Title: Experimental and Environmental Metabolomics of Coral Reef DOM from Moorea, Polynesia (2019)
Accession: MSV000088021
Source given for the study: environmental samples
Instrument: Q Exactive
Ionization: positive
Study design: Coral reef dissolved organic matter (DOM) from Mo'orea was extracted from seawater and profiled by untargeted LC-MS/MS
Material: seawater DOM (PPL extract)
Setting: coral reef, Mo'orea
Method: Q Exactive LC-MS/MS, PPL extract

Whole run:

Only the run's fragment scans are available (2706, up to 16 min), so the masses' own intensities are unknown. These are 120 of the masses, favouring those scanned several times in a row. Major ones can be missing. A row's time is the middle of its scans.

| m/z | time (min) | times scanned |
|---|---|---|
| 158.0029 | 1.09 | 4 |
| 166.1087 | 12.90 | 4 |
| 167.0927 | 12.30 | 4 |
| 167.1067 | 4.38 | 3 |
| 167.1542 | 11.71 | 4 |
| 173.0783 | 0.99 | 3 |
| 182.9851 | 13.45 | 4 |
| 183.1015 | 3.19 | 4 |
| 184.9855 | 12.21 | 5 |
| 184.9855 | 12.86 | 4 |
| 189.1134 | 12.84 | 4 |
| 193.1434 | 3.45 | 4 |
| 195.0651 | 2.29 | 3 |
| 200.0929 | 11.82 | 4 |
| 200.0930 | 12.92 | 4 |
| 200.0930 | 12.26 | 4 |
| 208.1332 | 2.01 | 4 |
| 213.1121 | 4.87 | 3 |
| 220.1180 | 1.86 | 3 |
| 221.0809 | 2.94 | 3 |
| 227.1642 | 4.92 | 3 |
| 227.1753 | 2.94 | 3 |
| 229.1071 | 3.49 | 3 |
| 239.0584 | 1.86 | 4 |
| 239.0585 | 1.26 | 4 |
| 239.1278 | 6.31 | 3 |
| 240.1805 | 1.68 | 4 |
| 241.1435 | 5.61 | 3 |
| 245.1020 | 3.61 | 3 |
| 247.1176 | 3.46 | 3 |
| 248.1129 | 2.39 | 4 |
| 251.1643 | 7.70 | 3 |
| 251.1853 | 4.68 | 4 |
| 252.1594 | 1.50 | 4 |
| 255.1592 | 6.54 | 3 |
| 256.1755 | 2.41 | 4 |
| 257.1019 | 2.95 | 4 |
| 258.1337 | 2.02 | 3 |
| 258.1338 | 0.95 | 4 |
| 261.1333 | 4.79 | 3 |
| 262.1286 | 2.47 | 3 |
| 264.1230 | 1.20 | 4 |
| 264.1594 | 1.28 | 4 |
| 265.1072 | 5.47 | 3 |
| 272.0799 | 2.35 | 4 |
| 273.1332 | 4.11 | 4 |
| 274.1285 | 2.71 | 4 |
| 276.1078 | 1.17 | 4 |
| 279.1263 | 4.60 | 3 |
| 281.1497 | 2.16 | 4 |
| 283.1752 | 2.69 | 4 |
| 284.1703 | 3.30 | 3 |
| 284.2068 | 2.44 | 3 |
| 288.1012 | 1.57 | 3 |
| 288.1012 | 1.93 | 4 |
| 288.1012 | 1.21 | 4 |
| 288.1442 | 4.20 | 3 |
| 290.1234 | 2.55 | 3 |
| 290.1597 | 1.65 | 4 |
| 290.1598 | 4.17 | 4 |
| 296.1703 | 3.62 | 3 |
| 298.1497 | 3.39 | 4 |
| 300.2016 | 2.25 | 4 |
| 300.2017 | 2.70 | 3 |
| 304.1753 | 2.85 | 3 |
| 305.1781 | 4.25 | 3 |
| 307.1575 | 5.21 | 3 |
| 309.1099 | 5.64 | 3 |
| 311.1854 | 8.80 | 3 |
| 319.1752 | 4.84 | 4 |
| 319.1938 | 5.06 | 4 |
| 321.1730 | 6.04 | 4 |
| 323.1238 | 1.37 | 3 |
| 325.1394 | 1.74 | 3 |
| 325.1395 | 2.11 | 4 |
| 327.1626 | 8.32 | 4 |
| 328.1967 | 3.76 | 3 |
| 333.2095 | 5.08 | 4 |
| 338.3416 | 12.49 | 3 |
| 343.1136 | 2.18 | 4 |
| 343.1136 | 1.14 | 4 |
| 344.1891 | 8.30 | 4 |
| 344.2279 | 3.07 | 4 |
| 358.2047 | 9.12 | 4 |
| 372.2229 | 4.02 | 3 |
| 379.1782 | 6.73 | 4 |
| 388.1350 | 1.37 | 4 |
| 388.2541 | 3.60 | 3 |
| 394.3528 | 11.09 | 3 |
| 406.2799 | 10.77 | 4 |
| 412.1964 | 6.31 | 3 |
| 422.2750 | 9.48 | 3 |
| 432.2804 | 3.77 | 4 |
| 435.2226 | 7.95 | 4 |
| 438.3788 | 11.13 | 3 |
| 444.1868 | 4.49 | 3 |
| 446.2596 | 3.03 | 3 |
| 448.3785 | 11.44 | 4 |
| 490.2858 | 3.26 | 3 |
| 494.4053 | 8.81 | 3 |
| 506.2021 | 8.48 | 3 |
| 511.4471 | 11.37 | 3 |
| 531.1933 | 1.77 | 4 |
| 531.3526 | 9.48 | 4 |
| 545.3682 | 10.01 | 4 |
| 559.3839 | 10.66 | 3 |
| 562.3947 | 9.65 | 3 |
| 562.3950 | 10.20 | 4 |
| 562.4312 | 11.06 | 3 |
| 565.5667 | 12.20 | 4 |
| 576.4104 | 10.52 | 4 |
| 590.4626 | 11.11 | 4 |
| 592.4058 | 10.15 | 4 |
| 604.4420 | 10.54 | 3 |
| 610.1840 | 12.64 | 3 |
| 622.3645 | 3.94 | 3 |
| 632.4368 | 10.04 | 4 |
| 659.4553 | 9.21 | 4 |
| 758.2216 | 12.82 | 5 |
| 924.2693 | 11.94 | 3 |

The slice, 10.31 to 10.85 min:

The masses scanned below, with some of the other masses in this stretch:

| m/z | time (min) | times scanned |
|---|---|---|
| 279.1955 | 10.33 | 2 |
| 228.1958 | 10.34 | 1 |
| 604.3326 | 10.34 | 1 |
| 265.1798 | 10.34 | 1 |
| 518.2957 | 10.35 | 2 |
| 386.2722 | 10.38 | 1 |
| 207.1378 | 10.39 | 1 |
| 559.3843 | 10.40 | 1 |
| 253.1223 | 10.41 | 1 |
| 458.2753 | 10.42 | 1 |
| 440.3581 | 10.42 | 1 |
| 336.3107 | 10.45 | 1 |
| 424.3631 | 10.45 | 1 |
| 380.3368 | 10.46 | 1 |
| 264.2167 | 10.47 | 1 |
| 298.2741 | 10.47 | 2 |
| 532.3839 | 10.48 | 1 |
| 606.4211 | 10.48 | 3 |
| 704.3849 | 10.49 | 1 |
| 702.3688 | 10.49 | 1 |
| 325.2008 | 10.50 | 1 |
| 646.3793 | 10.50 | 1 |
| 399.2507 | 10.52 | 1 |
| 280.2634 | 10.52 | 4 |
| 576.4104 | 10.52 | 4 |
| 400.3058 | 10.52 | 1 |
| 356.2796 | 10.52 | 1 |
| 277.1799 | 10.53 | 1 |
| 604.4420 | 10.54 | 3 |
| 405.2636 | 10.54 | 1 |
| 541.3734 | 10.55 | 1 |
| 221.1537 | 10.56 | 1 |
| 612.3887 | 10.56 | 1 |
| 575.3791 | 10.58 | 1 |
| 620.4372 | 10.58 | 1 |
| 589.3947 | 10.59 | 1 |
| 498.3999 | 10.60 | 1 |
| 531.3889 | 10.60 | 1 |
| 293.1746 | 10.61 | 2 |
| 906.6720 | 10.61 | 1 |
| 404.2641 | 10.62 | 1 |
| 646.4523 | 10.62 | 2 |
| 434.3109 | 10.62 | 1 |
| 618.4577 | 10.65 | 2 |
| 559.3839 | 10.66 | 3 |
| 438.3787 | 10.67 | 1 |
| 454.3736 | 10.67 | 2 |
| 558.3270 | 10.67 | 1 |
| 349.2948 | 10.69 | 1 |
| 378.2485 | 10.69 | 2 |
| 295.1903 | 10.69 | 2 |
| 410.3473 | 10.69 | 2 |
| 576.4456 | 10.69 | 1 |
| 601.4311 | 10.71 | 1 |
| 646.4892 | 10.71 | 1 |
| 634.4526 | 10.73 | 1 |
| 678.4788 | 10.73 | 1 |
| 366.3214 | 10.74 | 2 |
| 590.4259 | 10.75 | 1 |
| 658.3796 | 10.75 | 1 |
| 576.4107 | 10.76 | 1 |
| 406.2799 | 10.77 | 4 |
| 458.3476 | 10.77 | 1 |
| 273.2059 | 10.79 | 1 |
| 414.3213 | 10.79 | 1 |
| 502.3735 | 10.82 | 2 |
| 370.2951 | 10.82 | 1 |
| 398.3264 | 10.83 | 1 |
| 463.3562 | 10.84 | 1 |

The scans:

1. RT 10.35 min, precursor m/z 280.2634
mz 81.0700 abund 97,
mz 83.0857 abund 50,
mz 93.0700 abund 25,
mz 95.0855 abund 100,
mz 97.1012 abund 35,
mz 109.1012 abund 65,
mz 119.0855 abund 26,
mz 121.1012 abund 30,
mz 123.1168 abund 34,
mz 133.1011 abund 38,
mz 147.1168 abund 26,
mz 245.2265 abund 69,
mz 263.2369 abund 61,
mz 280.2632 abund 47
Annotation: The ion is C18H34NO+. Class: Fatty Acyls.
Peaks: 81.0700 C6H9+; 83.0857 C6H11+; 93.0700 C7H9+; 95.0855 C7H11+; 97.1012 C7H13+; 109.1012 C8H13+; 119.0855 C9H11+; 123.1168 C9H15+; 133.1011 C10H13+; 147.1168 C11H15+; 245.2265 C18H29+ (H2O + NH3 lost); 263.2369 C18H31O+ (NH3 lost); 280.2632 precursor

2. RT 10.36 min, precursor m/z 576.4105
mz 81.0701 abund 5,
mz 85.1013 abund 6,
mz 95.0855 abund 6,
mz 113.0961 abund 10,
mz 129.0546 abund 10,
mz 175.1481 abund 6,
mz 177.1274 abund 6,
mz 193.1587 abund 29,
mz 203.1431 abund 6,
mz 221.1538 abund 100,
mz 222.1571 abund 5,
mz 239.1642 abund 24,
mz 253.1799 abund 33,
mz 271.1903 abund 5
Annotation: Likely formula C30H54O9 ([M+NH4]+, ion C30H58NO9+).
Peaks: 81.0701 C6H9+; 85.1013 C6H13+; 95.0855 C7H11+; 113.0961 C7H13O+; 129.0546 C6H9O3+; 175.1481 C13H19+; 177.1274 C12H17O+; 193.1587 C13H21O+; 203.1431 C14H19O+; 221.1538 C14H21O2+; 239.1642 C14H23O3+; 253.1799 C15H25O3+; 271.1903 C15H27O4+

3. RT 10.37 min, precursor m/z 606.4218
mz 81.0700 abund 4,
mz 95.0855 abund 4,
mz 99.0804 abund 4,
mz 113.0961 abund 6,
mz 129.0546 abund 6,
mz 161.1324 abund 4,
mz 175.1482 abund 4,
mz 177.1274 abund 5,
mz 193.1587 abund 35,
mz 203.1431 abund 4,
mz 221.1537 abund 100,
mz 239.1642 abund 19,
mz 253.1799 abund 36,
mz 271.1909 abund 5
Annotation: Likely formula C31H56O10 ([M+NH4]+, ion C31H60NO10+). A better scan would help confirm this.
Peaks: 81.0700 C6H9+; 95.0855 C7H11+; 99.0804 C6H11O+; 113.0961 C7H13O+; 129.0546 C6H9O3+; 161.1324 C12H17+; 177.1274 C12H17O+; 193.1587 C13H21O+; 203.1431 C14H19O+; 221.1537 C14H21O2+; 239.1642 C14H23O3+; 253.1799 C15H25O3+; 271.1909 C15H27O4+

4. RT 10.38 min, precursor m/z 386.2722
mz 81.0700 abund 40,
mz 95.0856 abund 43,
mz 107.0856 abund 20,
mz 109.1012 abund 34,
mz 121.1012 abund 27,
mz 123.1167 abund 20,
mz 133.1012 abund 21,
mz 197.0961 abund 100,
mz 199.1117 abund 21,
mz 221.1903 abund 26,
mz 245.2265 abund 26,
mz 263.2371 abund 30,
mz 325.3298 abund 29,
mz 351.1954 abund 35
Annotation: Ion formula probably C21H40NO3S+.
Peaks: 81.0700 C6H9+; 95.0856 C7H11+; 107.0856 C8H11+; 109.1012 C8H13+; 123.1167 C9H15+; 133.1012 C10H13+; 199.1117 C14H15O+; 221.1903 C15H25O+; 245.2265 C18H29+; 263.2371 C18H31O+

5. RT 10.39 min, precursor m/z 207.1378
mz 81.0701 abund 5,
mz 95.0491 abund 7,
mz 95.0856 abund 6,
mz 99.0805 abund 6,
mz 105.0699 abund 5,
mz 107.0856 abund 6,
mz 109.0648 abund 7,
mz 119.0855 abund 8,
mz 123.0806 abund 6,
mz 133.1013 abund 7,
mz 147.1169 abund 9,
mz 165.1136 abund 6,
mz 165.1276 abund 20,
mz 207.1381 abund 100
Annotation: The ion is C13H19O2+.
Peaks: 81.0701 C6H9+; 95.0491 C6H7O+; 95.0856 C7H11+; 99.0805 C6H11O+; 105.0699 C8H9+; 107.0856 C8H11+; 109.0648 C7H9O+ (C6H10O lost); 119.0855 C9H11+ (C4H8O2 lost); 123.0806 C8H11O+ (C5H8O lost); 133.1013 C10H13+ (C3H6O2 lost); 147.1169 C11H15+ (C2H4O2 lost); 165.1276 C11H17O+ (C2H2O lost); 207.1381 precursor

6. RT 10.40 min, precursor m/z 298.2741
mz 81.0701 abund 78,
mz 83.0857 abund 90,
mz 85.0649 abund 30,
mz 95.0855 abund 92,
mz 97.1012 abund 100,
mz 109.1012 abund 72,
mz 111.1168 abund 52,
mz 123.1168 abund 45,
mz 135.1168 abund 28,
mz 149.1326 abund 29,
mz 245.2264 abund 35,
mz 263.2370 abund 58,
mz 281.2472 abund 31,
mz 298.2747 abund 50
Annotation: The ion is C18H36NO2+.
Peaks: 81.0701 C6H9+; 83.0857 C6H11+; 85.0649 C5H9O+; 95.0855 C7H11+; 97.1012 C7H13+; 109.1012 C8H13+; 111.1168 C8H15+; 123.1168 C9H15+; 135.1168 C10H15+; 149.1326 C11H17+; 245.2264 C18H29+ (2 H2O + NH3 lost); 263.2370 C18H31O+ (H2O + NH3 lost); 281.2472 C18H33O2+ (NH3 lost); 298.2747 precursor

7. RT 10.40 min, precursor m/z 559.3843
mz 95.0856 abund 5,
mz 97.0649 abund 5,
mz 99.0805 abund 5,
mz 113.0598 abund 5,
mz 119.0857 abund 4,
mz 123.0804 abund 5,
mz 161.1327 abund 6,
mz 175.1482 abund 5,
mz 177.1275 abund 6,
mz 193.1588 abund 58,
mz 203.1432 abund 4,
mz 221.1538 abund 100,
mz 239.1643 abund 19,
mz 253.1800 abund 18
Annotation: Tentatively Anapoe-X-114, CC(C)(C)CC(C)(C)c1ccc(OCCOCCOCCOCCOCCOCCOCCOCCO)cc1 (C30H54O9, [M+H]+). A better scan would help confirm this.
Chance of each structure for C30H54O9 [M+H]+: 0.61 Anapoe-X-114, CC(C)(C)CC(C)(C)c1ccc(OCCOCCOCCOCCOCCOCCOCCOCCO)cc1; 0.39 other
Peaks: 95.0856 C7H11+; 97.0649 C6H9O+; 99.0805 C6H11O+; 113.0598 C6H9O2+; 119.0857 C9H11+; 123.0804 C8H11O+; 161.1327 C12H17+; 175.1482 C13H19+; 177.1275 C12H17O+; 193.1588 C13H21O+; 203.1432 C14H19O+; 221.1538 C14H21O2+; 239.1643 C14H23O3+; 253.1800 C15H25O3+

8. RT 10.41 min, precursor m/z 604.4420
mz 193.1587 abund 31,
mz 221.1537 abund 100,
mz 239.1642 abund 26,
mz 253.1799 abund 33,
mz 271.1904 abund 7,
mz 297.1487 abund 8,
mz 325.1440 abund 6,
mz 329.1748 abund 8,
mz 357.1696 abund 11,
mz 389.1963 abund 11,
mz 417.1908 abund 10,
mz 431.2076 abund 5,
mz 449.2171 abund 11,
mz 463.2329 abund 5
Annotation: Ion formula probably C32H62NO9+.
Peaks: 193.1587 C13H21O+; 221.1537 C14H21O2+; 239.1642 C14H23O3+; 253.1799 C15H25O3+; 271.1904 C15H27O4+; 297.1487 C19H21O3+; 329.1748 C20H25O4+

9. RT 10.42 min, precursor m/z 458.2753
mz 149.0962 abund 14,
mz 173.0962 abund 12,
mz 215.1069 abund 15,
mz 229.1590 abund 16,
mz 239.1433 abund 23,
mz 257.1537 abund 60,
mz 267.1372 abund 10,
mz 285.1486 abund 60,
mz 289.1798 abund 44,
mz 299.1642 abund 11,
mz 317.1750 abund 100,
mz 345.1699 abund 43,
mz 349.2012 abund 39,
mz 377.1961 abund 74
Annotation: Likely formula C23H36O8 ([M+NH4]+, ion C23H40NO8+). Some main peaks are unassigned, so the spectrum may be mixed.

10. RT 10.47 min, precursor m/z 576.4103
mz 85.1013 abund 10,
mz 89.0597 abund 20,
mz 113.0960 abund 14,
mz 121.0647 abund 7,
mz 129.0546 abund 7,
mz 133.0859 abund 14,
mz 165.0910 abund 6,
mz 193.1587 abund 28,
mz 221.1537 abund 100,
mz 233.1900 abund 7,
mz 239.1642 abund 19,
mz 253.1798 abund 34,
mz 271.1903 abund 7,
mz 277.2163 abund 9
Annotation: Likely formula C30H54O9 ([M+NH4]+, ion C30H58NO9+).
Peaks: 85.1013 C6H13+; 89.0597 C4H9O2+; 113.0960 C7H13O+; 121.0647 C8H9O+; 129.0546 C6H9O3+; 133.0859 C6H13O3+; 165.0910 C10H13O2+; 193.1587 C13H21O+; 221.1537 C14H21O2+; 233.1900 C16H25O+; 239.1642 C14H23O3+; 253.1798 C15H25O3+; 271.1903 C15H27O4+; 277.2163 C18H29O2+

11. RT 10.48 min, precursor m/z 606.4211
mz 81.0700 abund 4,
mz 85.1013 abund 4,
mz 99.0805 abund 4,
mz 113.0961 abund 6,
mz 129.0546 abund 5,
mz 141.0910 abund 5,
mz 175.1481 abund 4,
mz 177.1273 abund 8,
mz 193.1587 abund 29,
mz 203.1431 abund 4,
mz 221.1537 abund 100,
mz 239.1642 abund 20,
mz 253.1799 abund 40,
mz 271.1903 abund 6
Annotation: Likely formula C31H56O10 ([M+NH4]+, ion C31H60NO10+). A better scan would help confirm this.
Peaks: 81.0700 C6H9+; 99.0805 C6H11O+; 113.0961 C7H13O+; 129.0546 C6H9O3+; 141.0910 C8H13O2+; 177.1273 C12H17O+; 193.1587 C13H21O+; 203.1431 C14H19O+; 221.1537 C14H21O2+; 239.1642 C14H23O3+; 253.1799 C15H25O3+; 271.1903 C15H27O4+

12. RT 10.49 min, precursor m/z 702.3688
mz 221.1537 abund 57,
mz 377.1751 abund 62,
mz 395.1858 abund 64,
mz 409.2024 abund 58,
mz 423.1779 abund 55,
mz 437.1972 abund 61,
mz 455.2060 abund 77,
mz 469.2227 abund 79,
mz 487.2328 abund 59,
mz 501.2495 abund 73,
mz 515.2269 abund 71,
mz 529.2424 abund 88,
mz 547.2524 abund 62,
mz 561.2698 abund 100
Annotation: Formula: undetermined. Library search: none.

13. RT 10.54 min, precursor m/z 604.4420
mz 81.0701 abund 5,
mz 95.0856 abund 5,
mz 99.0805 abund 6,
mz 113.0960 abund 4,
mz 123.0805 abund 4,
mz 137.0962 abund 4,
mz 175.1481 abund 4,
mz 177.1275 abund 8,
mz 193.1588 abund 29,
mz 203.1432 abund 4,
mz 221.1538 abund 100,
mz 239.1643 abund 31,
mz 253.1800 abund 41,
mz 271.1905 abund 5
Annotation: Likely formula C32H58O9 ([M+NH4]+, ion C32H62NO9+).
Peaks: 81.0701 C6H9+; 95.0856 C7H11+; 99.0805 C6H11O+; 113.0960 C7H13O+; 123.0805 C8H11O+; 175.1481 C13H19+; 177.1275 C12H17O+; 193.1588 C13H21O+; 203.1432 C14H19O+; 221.1538 C14H21O2+; 239.1643 C14H23O3+; 253.1800 C15H25O3+; 271.1905 C15H27O4+

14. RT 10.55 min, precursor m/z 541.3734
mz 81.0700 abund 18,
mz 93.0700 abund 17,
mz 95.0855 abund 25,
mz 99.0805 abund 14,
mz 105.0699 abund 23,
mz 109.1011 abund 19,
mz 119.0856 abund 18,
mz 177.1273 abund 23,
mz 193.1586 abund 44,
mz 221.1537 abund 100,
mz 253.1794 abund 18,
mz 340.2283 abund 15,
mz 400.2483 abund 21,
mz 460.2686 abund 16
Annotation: Ion formula probably C30H53O8+.
Peaks: 81.0700 C6H9+; 93.0700 C7H9+; 95.0855 C7H11+; 99.0805 C6H11O+; 105.0699 C8H9+; 109.1011 C8H13+; 119.0856 C9H11+; 177.1273 C12H17O+; 193.1586 C13H21O+; 221.1537 C14H21O2+; 253.1794 C15H25O3+

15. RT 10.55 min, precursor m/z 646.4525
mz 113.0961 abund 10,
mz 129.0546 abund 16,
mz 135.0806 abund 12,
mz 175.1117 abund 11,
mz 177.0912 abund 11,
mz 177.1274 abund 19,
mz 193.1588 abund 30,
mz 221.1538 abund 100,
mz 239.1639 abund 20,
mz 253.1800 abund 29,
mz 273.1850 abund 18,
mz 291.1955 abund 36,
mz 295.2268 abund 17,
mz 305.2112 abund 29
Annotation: Ranked ion formulas (unconfirmed): C34H64NO10+ 0.77. Top candidate: [M+NH4]+ of C34H60O10. If C34H64NO10+: fragment formulas: 305.2112 C19H29O3+, 295.2268 C18H31O3+, 291.1955 C18H27O3+, 273.1850 C18H25O2+, 253.1800 C15H25O3+, 239.1639 C14H23O3+, 221.1538 C14H21O2+, 193.1588 C13H21O+, 177.1274 C12H17O+, 177.0912 C11H13O2+, 175.1117 C12H15O+, 135.0806 C9H11O+, 129.0546 C6H9O3+, 113.0961 C7H13O+. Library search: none.

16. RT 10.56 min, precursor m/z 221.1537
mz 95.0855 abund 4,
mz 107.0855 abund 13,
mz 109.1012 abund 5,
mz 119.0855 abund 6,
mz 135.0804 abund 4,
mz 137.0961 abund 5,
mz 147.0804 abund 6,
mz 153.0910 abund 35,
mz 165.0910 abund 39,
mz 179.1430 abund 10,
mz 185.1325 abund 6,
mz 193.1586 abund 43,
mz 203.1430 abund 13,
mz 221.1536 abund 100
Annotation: The ion is C14H21O2+.
Peaks: 95.0855 C7H11+; 107.0855 C8H11+; 109.1012 C8H13+; 119.0855 C9H11+; 135.0804 C9H11O+ (C5H10O lost); 137.0961 C9H13O+ (C5H8O lost); 147.0804 C10H11O+ (C4H10O lost); 153.0910 C9H13O2+ (C5H8 lost); 165.0910 C10H13O2+ (C4H8 lost); 179.1430 C12H19O+ (C2H2O lost); 185.1325 C14H17+ (2 H2O lost); 193.1586 C13H21O+ (CO lost); 203.1430 C14H19O+ (H2O lost); 221.1536 precursor

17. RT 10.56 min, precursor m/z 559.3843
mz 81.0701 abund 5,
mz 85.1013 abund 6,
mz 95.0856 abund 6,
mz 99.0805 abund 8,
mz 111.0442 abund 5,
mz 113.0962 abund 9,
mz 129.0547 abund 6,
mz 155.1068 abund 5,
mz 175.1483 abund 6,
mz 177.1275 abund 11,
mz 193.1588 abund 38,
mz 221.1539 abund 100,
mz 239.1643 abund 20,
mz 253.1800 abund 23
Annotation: Ion formula probably C30H55O9+. Another ion of the same compound would help confirm this.
Peaks: 81.0701 C6H9+; 85.1013 C6H13+; 95.0856 C7H11+; 99.0805 C6H11O+; 111.0442 C6H7O2+; 113.0962 C7H13O+; 129.0547 C6H9O3+; 155.1068 C9H15O2+; 175.1483 C13H19+; 177.1275 C12H17O+; 193.1588 C13H21O+; 221.1539 C14H21O2+; 239.1643 C14H23O3+; 253.1800 C15H25O3+

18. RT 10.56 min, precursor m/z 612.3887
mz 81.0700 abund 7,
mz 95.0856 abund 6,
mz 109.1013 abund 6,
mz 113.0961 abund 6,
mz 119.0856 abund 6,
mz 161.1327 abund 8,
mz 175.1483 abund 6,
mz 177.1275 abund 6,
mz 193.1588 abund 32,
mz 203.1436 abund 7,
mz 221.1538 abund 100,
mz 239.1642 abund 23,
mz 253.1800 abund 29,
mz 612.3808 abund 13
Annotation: Fragments with one fitting formula: 161.1327 C12H17+, 119.0856 C9H11+, 113.0961 C7H13O+, 109.1013 C8H13+, 95.0856 C7H11+, 81.0700 C6H9+. Ranked ion formulas (unconfirmed): C36H54NO7+ 0.27. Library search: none.

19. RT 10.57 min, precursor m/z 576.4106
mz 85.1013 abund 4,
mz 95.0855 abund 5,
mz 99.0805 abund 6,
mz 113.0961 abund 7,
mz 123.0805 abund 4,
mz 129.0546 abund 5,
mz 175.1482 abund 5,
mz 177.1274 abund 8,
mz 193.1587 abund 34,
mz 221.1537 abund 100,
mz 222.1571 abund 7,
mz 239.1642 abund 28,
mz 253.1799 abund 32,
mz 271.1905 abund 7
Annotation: Likely formula C30H54O9 ([M+NH4]+, ion C30H58NO9+).
Peaks: 85.1013 C6H13+; 95.0855 C7H11+; 99.0805 C6H11O+; 113.0961 C7H13O+; 123.0805 C8H11O+; 129.0546 C6H9O3+; 175.1482 C13H19+; 177.1274 C12H17O+; 193.1587 C13H21O+; 221.1537 C14H21O2+; 239.1642 C14H23O3+; 253.1799 C15H25O3+; 271.1905 C15H27O4+

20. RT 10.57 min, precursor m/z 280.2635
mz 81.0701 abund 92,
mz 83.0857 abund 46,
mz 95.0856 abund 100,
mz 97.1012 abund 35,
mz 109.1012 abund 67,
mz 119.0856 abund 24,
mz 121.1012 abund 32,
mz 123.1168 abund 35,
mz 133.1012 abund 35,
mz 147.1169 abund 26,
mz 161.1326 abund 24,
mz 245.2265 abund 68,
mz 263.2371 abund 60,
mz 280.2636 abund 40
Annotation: The ion is C18H34NO+.
Peaks: 81.0701 C6H9+; 83.0857 C6H11+; 95.0856 C7H11+; 97.1012 C7H13+; 109.1012 C8H13+; 119.0856 C9H11+; 123.1168 C9H15+; 133.1012 C10H13+; 147.1169 C11H15+; 245.2265 C18H29+ (H2O + NH3 lost); 263.2371 C18H31O+ (NH3 lost); 280.2636 precursor

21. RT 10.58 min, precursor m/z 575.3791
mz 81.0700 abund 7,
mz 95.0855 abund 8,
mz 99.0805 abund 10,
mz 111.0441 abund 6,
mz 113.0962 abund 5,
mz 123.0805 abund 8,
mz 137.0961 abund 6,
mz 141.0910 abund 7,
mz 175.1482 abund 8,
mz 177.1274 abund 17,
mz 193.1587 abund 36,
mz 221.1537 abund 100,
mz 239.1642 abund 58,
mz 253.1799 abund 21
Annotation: Ranked ion formulas (unconfirmed): C30H55O10+ 0.84. Top candidate: [M+H]+ of C30H54O10. If C30H55O10+: assigned product ions: 253.1799 C15H25O3+, 239.1642 C14H23O3+, 221.1537 C14H21O2+, 193.1587 C13H21O+, 177.1274 C12H17O+, 175.1482 C13H19+, 141.0910 C8H13O2+, 137.0961 C9H13O+, 123.0805 C8H11O+, 113.0962 C7H13O+, 111.0441 C6H7O2+, 99.0805 C6H11O+, 95.0855 C7H11+, 81.0700 C6H9+. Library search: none.

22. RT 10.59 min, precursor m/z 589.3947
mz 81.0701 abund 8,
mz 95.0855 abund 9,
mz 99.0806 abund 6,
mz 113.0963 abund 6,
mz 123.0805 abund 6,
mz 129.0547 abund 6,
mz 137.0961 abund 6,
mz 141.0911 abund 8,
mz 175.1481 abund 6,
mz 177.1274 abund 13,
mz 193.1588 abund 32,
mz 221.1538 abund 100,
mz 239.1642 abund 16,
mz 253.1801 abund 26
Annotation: Ranked ion formulas (unconfirmed): C31H57O10+ 0.84. Top candidate: [M+H]+ of C31H56O10. If C31H57O10+: assigned ions: 253.1801 C15H25O3+, 239.1642 C14H23O3+, 221.1538 C14H21O2+, 193.1588 C13H21O+, 177.1274 C12H17O+, 175.1481 C13H19+, 141.0911 C8H13O2+, 137.0961 C9H13O+, 129.0547 C6H9O3+, 123.0805 C8H11O+, 113.0963 C7H13O+, 99.0806 C6H11O+, 95.0855 C7H11+, 81.0701 C6H9+. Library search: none.

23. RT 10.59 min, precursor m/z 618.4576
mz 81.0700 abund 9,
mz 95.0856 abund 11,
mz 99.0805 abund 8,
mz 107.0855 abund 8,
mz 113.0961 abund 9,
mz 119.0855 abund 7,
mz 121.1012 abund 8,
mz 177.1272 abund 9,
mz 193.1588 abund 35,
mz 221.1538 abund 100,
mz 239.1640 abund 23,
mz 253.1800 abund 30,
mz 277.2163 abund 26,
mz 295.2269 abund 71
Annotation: Ion formula probably C33H64NO9+.
Peaks: 81.0700 C6H9+; 95.0856 C7H11+; 99.0805 C6H11O+; 107.0855 C8H11+; 113.0961 C7H13O+; 119.0855 C9H11+; 177.1272 C12H17O+; 193.1588 C13H21O+; 221.1538 C14H21O2+; 239.1640 C14H23O3+; 253.1800 C15H25O3+; 277.2163 C18H29O2+; 295.2269 C18H31O3+

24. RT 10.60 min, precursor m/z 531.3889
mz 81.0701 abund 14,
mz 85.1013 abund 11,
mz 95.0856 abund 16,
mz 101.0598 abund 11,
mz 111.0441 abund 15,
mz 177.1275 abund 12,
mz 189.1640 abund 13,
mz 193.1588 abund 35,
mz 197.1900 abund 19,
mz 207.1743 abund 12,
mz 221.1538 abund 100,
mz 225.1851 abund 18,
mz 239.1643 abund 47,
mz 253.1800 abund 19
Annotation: Ranked ion formulas (unconfirmed): C29H55O8+ 0.85. Top candidate: [M+H]+ of C29H54O8. If C29H55O8+: assigned ions: 253.1800 C15H25O3+, 239.1643 C14H23O3+, 225.1851 C14H25O2+, 221.1538 C14H21O2+, 207.1743 C14H23O+, 197.1900 C13H25O+, 193.1588 C13H21O+, 189.1640 C14H21+, 177.1275 C12H17O+, 111.0441 C6H7O2+, 101.0598 C5H9O2+, 95.0856 C7H11+, 85.1013 C6H13+, 81.0701 C6H9+. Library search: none.

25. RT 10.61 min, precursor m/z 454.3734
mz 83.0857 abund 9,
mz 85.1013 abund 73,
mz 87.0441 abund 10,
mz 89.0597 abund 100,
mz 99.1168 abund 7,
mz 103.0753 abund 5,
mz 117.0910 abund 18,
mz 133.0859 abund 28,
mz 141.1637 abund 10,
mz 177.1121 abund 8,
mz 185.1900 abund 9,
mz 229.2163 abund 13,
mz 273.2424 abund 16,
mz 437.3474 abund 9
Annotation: Tentatively CCCCCCCCCCCOCCOCCOCCOCCOCCOCCO or a related isomer (C23H48O7, [M+NH4]+).
Peaks: 83.0857 C6H11+; 85.1013 C6H13+; 87.0441 C4H7O2+; 89.0597 C4H9O2+; 99.1168 C7H15+; 103.0753 C5H11O2+; 117.0910 C6H13O2+; 133.0859 C6H13O3+; 141.1637 C10H21+; 177.1121 C8H17O4+; 185.1900 C12H25O+; 229.2163 C14H29O2+; 437.3474 C23H49O7+ (NH3 lost)

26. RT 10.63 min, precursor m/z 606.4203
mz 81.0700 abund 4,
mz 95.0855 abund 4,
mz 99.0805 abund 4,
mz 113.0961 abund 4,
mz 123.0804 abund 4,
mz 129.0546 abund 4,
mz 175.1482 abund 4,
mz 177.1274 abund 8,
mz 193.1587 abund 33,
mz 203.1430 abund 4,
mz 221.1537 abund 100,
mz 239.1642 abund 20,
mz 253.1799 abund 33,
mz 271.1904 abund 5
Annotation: Ion formula probably C31H60NO10+. Another ion of the same compound would help confirm this.
Peaks: 113.0961 C7H13O+; 177.1274 C12H17O+; 193.1587 C13H21O+; 203.1430 C14H19O+; 221.1537 C14H21O2+; 239.1642 C14H23O3+; 253.1799 C15H25O3+; 271.1904 C15H27O4+

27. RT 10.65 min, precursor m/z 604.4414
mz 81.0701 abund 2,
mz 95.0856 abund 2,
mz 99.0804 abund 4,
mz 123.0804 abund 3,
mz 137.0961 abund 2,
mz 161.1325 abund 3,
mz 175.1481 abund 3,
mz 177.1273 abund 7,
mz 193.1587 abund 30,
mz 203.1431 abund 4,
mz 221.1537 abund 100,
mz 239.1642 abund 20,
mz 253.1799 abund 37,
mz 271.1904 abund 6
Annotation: Likely formula C32H58O9 ([M+NH4]+, ion C32H62NO9+).
Peaks: 99.0804 C6H11O+; 177.1273 C12H17O+; 193.1587 C13H21O+; 221.1537 C14H21O2+; 239.1642 C14H23O3+; 253.1799 C15H25O3+; 271.1904 C15H27O4+

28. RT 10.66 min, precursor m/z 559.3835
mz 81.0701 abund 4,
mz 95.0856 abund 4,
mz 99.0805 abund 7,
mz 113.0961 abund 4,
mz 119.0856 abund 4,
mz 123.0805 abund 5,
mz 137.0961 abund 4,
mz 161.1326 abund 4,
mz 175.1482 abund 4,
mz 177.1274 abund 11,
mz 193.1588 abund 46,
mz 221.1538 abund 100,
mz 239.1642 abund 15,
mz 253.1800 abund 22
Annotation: Ranked ion formulas (unconfirmed): C30H55O9+ 0.74. Top candidate: [M+H]+ of C30H54O9. If C30H55O9+: fragment formulas: 253.1800 C15H25O3+, 239.1642 C14H23O3+, 221.1538 C14H21O2+, 193.1588 C13H21O+, 177.1274 C12H17O+, 175.1482 C13H19+, 161.1326 C12H17+, 123.0805 C8H11O+, 119.0856 C9H11+, 113.0961 C7H13O+, 99.0805 C6H11O+. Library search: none.

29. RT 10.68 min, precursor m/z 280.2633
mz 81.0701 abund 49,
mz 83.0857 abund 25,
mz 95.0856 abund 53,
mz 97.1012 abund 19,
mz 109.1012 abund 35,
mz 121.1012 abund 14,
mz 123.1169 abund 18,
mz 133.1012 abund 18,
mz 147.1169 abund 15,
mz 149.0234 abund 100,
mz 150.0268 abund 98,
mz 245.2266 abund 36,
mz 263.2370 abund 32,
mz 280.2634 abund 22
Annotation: The ion is C18H34NO+.
Peaks: 81.0701 C6H9+; 83.0857 C6H11+; 95.0856 C7H11+; 97.1012 C7H13+; 109.1012 C8H13+; 123.1169 C9H15+; 133.1012 C10H13+; 147.1169 C11H15+; 245.2266 C18H29+ (H2O + NH3 lost); 263.2370 C18H31O+ (NH3 lost); 280.2634 precursor

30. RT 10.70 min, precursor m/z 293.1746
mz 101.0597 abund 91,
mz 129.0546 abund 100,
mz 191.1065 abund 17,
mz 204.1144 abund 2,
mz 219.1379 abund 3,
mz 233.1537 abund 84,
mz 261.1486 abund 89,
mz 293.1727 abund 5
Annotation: Likely formula C17H24O4 ([M+H]+, ion C17H25O4+).
Chance of each structure for C17H24O4 [M+H]+: 0.11 COC(=O)CCCC(=O)c1cc(C(C)C)c(OC)cc1C; 0.06 methyl 5-(4-ethoxy-2,3,6-trimethylphenyl)-5-oxopentanoate, CCOc1cc(C)c(C(=O)CCCC(=O)OC)c(C)c1C; 0.83 other
Peaks: 101.0597 C5H9O2+; 129.0546 C6H9O3+; 191.1065 C12H15O2+; 233.1537 C15H21O2+ (C2H4O2 lost); 261.1486 C16H21O3+ (CH4O lost); 293.1727 precursor

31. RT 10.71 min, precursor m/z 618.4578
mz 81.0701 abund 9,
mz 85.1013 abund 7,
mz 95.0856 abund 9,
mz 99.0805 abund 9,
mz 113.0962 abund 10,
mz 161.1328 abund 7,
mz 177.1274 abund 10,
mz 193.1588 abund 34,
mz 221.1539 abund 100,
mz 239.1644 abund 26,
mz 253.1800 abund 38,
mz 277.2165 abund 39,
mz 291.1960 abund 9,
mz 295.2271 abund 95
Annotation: Ion formula probably C33H64NO9+.
Peaks: 81.0701 C6H9+; 85.1013 C6H13+; 95.0856 C7H11+; 99.0805 C6H11O+; 113.0962 C7H13O+; 161.1328 C12H17+; 177.1274 C12H17O+; 193.1588 C13H21O+; 221.1539 C14H21O2+; 239.1644 C14H23O3+; 253.1800 C15H25O3+; 277.2165 C18H29O2+; 291.1960 C18H27O3+; 295.2271 C18H31O3+

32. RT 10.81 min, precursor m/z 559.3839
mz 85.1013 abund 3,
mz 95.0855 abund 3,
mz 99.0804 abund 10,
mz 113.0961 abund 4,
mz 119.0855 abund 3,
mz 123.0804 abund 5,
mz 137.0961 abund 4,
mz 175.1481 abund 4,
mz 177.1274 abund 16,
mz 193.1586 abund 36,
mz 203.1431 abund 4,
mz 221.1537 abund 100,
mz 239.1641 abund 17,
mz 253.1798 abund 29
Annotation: Ranked ion formulas (unconfirmed): C30H55O9+ 0.85. Top candidate: [M+H]+ of C30H54O9. If C30H55O9+: assigned product ions: 253.1798 C15H25O3+, 239.1641 C14H23O3+, 221.1537 C14H21O2+, 193.1586 C13H21O+, 177.1274 C12H17O+, 175.1481 C13H19+, 123.0804 C8H11O+, 113.0961 C7H13O+, 99.0804 C6H11O+. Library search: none.

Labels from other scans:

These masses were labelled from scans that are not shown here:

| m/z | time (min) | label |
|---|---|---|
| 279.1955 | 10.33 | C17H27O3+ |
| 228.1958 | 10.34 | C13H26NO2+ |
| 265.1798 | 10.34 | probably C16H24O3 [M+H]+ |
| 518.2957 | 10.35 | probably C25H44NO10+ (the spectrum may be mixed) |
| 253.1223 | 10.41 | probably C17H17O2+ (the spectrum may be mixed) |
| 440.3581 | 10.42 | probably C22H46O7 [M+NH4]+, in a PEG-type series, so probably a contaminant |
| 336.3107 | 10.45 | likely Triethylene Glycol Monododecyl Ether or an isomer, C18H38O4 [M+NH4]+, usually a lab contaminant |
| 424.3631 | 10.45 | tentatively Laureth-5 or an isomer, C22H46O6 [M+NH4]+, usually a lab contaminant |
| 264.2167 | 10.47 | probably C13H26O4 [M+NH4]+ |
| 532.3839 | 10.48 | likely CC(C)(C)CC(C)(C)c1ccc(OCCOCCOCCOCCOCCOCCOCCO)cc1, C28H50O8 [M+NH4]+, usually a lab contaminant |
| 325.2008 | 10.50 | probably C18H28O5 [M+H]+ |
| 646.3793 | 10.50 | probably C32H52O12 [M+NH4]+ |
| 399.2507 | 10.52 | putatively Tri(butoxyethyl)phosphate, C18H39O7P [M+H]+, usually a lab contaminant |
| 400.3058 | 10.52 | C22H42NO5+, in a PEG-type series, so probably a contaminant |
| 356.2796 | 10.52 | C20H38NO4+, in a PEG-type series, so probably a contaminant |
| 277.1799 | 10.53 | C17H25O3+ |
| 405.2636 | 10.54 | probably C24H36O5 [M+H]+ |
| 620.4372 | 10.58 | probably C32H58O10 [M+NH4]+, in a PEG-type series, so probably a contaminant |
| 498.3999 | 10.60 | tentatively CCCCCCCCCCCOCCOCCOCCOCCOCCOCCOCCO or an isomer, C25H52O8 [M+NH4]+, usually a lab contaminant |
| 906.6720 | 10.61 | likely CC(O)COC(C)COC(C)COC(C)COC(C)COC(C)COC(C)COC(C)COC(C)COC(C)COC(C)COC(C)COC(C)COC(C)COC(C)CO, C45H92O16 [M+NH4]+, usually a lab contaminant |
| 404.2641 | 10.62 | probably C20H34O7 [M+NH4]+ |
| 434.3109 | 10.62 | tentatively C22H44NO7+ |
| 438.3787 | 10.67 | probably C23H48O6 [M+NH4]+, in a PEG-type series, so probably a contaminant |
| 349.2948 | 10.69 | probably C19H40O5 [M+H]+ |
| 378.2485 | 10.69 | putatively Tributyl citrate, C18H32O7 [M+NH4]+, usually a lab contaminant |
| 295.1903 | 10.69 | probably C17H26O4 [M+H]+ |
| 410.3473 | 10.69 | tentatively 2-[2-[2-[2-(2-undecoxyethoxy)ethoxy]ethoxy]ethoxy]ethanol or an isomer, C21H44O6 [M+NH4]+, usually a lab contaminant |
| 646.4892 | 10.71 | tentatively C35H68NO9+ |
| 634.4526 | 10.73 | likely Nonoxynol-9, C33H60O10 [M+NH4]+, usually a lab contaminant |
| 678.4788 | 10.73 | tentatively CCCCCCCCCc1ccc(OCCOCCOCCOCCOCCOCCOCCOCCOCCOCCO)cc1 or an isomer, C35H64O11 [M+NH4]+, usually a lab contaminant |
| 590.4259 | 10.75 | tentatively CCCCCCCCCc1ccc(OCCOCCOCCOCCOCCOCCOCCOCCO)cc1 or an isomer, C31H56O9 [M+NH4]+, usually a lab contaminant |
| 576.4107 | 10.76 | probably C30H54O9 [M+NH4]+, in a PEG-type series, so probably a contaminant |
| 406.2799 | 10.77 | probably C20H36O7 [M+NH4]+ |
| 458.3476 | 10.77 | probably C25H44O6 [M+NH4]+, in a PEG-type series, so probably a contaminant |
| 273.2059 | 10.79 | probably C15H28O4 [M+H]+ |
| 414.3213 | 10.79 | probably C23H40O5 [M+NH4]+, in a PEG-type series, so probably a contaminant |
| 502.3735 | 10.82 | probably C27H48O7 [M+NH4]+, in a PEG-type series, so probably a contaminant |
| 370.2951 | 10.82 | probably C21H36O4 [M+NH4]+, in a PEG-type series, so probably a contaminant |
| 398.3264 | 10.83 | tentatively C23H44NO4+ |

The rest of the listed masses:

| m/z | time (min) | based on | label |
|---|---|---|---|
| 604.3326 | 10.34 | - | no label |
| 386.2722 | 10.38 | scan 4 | tentatively C21H40NO3S+ |
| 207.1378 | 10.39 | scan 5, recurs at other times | C13H19O2+ (perhaps background, or a peak's tail) |
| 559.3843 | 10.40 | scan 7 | tentatively Anapoe-X-114, C30H54O9 [M+H]+, usually a lab contaminant |
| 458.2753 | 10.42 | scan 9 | probably C23H36O8 [M+NH4]+ (the spectrum may be mixed) |
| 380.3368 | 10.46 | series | likely an ethoxylated polymer, in a series 44.026 Da apart in neutral mass |
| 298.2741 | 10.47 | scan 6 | C18H36NO2+ |
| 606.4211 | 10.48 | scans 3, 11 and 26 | probably C31H56O10 [M+NH4]+ |
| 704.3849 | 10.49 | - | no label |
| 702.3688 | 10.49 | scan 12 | no label |
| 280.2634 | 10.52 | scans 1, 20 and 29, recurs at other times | C18H34NO+ (perhaps background, or a peak's tail) |
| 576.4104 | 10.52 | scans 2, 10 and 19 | probably C30H54O9 [M+NH4]+, in a PEG-type series, so probably a contaminant |
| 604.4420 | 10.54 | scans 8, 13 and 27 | probably C32H58O9 [M+NH4]+ |
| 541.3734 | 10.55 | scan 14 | tentatively C30H53O8+ |
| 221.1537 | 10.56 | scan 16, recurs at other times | C14H21O2+ (perhaps background, or a peak's tail) |
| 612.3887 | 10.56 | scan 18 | no label |
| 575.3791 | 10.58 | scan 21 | no label |
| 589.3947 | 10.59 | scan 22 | no label |
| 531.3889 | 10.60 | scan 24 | no label |
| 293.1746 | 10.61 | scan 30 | probably C17H24O4 [M+H]+ |
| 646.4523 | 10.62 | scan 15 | no label |
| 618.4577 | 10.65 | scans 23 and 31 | tentatively C33H64NO9+ |
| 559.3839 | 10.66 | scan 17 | tentatively C30H55O9+ |
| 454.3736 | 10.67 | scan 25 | tentatively CCCCCCCCCCCOCCOCCOCCOCCOCCOCCO or an isomer, C23H48O7 [M+NH4]+, usually a lab contaminant |
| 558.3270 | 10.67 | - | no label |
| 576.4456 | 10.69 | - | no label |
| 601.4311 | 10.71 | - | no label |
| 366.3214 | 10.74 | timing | probably [M+NH4]+ of the molecule that gives 349.2948 (C19H40O5) |
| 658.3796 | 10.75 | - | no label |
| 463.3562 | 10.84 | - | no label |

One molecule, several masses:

- At 10.69 min, 2 masses probably come from one molecule, C19H40O5: 349.2948 [M+H]+ and 366.3214 [M+NH4]+.